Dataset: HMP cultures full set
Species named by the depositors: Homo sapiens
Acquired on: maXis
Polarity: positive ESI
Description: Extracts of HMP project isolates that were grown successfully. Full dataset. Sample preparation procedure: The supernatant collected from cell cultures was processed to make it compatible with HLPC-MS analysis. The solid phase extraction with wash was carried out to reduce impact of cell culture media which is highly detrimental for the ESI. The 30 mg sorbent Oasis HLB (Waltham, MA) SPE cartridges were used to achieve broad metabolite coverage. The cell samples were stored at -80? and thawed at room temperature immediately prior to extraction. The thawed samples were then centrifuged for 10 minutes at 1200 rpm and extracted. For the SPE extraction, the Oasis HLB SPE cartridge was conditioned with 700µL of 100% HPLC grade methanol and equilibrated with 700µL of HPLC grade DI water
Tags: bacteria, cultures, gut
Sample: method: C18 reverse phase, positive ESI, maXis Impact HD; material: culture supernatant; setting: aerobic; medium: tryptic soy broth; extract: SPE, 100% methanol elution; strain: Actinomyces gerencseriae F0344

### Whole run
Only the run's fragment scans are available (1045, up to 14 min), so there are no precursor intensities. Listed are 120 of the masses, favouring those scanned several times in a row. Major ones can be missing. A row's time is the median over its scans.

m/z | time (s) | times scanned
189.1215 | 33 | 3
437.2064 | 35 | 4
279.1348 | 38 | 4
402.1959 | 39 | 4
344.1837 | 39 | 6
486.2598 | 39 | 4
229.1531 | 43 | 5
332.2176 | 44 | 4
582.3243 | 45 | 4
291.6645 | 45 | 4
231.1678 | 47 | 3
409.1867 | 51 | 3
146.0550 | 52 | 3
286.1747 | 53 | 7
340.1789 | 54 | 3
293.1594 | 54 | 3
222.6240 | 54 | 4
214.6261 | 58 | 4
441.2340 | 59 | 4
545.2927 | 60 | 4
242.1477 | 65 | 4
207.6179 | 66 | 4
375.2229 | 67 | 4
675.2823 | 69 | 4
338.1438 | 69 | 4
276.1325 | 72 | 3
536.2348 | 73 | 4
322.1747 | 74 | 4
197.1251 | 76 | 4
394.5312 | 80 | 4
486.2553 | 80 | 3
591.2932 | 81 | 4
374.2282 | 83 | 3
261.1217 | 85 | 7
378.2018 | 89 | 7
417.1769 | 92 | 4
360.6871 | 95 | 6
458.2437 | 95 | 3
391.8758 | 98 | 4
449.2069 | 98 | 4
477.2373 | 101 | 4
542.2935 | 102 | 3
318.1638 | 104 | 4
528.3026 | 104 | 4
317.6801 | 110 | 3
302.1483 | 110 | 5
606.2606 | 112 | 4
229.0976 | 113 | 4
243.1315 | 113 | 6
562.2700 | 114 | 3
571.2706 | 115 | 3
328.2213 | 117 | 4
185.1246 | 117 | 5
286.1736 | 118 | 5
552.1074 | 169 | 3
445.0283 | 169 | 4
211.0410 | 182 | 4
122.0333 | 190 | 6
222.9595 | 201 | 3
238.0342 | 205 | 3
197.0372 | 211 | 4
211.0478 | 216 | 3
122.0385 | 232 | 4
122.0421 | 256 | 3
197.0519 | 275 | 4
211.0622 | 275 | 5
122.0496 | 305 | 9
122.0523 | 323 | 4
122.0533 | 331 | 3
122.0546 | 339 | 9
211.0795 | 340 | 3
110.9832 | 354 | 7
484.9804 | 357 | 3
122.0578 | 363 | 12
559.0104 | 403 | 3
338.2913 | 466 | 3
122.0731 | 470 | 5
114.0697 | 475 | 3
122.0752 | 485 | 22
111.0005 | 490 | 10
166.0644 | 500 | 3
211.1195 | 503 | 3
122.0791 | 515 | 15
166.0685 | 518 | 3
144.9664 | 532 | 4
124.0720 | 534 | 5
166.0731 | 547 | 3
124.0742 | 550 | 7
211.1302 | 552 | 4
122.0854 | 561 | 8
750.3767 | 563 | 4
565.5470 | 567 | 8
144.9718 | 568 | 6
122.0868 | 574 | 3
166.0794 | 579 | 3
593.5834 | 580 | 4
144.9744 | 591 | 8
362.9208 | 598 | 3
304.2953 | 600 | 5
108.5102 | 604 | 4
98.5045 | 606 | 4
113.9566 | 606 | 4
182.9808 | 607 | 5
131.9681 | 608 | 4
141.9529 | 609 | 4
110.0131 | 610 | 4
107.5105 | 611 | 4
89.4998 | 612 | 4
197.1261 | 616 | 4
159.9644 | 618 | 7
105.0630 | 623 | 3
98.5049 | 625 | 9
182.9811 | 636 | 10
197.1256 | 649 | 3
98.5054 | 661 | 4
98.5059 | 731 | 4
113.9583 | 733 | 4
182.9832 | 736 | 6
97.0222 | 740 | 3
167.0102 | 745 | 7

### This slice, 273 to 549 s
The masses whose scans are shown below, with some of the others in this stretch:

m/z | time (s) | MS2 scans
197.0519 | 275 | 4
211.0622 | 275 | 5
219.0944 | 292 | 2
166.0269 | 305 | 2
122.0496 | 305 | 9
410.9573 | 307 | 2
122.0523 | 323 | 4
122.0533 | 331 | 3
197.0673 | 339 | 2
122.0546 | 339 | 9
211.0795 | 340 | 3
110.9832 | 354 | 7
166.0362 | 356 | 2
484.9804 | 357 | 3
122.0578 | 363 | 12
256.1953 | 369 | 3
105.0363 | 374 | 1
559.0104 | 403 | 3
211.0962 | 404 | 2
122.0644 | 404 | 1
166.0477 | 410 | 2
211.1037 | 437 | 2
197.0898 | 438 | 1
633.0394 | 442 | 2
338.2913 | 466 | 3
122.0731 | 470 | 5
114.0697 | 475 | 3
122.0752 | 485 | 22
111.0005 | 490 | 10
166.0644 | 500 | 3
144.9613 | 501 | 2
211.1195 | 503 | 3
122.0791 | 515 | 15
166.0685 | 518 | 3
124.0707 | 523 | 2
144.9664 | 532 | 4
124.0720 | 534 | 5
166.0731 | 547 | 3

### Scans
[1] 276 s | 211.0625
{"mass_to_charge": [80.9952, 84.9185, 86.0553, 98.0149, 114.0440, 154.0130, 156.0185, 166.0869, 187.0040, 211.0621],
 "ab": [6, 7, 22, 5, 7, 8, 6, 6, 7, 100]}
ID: Unassigned.

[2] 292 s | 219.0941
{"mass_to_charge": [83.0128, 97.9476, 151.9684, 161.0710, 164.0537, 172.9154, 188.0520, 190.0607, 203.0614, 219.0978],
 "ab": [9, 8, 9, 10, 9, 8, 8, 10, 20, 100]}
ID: Precursor loses CH5N to 188.0520.

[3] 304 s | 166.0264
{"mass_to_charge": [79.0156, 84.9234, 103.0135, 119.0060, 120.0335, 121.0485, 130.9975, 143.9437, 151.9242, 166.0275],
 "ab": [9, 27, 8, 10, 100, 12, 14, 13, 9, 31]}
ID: Best ion formula, uncertain: C4H9NO4P+.

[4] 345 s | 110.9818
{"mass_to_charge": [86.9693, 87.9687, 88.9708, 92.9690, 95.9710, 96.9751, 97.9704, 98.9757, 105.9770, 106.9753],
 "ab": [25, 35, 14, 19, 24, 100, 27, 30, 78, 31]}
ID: Likely inorganic or metal-containing ion.

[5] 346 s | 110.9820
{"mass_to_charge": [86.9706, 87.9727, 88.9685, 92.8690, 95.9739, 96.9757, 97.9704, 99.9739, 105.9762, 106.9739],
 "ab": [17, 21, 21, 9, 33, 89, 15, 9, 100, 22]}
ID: Likely inorganic or metal-containing ion.

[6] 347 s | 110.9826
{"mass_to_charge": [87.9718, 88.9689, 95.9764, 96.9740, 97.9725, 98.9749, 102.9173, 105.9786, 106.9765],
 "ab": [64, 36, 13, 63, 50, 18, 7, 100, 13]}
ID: Likely inorganic or metal-containing ion.

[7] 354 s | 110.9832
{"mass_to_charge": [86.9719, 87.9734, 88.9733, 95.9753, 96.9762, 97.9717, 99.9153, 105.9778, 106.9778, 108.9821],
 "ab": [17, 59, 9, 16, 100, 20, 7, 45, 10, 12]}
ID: Likely inorganic or metal-containing ion.

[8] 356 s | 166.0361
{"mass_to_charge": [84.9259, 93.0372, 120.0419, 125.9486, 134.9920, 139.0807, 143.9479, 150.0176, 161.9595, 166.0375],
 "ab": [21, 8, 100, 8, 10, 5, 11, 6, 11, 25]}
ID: No annotation.

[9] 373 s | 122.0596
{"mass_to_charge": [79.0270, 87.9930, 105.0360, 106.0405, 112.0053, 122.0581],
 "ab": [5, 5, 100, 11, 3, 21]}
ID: Composition C7H8NO+; not identified further. This scan alone may not settle the call.

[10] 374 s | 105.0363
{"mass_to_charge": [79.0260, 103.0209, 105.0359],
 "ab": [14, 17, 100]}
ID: Best ion formula, uncertain: C4H9OS+. This scan alone may not settle the call.

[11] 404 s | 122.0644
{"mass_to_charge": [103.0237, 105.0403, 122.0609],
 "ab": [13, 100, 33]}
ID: Best ion formula, uncertain: C4H12NOS+. This scan alone may not settle the call.

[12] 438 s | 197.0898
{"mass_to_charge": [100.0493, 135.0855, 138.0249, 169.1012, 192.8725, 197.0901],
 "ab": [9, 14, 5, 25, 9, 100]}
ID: No annotation.

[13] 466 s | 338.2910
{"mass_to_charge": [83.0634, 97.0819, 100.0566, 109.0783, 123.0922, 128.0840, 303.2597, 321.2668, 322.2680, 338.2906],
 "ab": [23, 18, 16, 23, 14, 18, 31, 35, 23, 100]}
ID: Fragments with one fitting formula: 123.0922 C7H11N2+.

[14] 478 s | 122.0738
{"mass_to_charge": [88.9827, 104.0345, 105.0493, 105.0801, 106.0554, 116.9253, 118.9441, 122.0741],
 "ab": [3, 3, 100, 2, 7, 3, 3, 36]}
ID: Best ion formula, uncertain: C3H12N3S+. This scan alone may not settle the call.

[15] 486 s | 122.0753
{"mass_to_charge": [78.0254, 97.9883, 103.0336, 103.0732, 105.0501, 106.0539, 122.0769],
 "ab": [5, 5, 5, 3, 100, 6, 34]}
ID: Best ion formula, uncertain: C3H12N3S+. This scan alone may not settle the call.

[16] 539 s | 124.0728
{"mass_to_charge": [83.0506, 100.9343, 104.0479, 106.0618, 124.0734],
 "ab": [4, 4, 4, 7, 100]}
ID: Best ion formula, uncertain: C5H11NNaO+.

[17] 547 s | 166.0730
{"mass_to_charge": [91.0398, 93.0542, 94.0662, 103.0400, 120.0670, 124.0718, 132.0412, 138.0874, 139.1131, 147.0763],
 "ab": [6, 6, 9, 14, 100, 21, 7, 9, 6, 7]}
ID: Precursor loses CH2O2 to 120.0670.

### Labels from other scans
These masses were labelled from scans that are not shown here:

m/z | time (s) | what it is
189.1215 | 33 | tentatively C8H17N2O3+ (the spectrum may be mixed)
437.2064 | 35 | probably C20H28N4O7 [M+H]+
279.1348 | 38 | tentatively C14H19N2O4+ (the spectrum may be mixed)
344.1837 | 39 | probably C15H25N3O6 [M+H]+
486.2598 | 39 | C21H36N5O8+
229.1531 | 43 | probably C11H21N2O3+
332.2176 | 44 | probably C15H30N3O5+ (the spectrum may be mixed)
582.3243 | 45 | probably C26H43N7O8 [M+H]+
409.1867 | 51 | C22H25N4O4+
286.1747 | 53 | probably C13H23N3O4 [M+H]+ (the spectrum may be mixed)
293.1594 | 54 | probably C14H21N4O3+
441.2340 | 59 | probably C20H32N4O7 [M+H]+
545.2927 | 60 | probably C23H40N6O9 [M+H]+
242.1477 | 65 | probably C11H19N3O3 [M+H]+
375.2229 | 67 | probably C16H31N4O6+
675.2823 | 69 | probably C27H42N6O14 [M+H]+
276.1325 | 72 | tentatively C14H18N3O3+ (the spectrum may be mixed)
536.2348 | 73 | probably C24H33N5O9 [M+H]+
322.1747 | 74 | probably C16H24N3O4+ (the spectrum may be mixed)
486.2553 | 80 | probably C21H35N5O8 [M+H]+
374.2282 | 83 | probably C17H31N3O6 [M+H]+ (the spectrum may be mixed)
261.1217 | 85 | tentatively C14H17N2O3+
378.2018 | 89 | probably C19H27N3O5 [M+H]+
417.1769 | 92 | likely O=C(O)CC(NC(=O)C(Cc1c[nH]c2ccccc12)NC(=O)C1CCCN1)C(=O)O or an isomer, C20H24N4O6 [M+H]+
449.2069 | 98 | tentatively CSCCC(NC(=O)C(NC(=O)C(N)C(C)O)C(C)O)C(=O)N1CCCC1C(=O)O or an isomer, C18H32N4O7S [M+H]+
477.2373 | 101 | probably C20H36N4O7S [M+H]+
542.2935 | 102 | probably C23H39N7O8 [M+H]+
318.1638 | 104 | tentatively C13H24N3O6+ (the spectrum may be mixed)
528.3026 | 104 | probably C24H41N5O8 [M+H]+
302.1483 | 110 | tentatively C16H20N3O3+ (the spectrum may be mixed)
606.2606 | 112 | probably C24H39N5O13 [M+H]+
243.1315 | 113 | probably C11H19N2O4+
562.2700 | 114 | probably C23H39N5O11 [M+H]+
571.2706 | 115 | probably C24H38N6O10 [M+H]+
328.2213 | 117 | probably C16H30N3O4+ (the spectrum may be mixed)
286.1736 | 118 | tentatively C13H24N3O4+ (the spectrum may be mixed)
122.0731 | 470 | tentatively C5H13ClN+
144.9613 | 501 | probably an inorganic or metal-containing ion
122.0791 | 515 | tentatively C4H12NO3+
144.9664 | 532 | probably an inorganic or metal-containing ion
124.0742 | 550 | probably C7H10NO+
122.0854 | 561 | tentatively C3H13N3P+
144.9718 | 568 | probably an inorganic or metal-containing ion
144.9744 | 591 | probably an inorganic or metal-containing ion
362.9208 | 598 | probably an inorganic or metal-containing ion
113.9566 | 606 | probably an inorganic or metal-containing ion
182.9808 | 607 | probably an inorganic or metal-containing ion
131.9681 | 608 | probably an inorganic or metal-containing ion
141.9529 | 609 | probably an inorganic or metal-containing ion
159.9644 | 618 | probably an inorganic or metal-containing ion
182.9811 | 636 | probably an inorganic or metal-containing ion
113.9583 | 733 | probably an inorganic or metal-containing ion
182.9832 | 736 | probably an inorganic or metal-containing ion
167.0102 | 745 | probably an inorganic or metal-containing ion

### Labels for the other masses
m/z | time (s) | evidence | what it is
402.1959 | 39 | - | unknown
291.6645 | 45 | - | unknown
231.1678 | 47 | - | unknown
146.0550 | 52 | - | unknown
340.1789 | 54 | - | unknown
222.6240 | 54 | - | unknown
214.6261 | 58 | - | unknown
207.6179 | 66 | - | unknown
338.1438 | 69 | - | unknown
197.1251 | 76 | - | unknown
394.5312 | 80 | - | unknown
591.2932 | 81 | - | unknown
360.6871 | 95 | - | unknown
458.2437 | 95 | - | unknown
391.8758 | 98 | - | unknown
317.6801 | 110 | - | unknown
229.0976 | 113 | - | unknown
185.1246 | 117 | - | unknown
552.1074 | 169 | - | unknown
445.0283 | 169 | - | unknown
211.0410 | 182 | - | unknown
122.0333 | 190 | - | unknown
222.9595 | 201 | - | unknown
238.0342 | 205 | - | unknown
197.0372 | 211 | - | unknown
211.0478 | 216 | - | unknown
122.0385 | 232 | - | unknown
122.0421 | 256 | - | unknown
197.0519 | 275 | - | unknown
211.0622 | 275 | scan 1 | unknown
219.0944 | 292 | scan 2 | unknown
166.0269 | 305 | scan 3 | tentatively C4H9NO4P+
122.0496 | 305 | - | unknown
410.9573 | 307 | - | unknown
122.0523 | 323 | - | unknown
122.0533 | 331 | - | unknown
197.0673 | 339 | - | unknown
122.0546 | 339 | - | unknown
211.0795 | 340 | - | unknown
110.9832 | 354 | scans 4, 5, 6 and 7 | probably an inorganic or metal-containing ion
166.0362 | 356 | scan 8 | unknown
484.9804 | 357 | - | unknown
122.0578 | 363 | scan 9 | probably C7H8NO+
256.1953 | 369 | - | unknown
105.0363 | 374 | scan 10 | tentatively C4H9OS+
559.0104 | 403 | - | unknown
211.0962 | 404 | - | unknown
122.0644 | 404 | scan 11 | tentatively C4H12NOS+
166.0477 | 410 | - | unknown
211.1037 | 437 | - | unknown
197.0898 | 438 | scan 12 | unknown
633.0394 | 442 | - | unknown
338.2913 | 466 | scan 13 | unknown
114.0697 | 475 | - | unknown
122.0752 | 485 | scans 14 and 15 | tentatively C3H12N3S+
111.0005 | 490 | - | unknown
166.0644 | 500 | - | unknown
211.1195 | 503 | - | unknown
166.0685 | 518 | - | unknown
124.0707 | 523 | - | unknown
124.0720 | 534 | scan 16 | tentatively C5H11NNaO+
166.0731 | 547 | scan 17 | unknown
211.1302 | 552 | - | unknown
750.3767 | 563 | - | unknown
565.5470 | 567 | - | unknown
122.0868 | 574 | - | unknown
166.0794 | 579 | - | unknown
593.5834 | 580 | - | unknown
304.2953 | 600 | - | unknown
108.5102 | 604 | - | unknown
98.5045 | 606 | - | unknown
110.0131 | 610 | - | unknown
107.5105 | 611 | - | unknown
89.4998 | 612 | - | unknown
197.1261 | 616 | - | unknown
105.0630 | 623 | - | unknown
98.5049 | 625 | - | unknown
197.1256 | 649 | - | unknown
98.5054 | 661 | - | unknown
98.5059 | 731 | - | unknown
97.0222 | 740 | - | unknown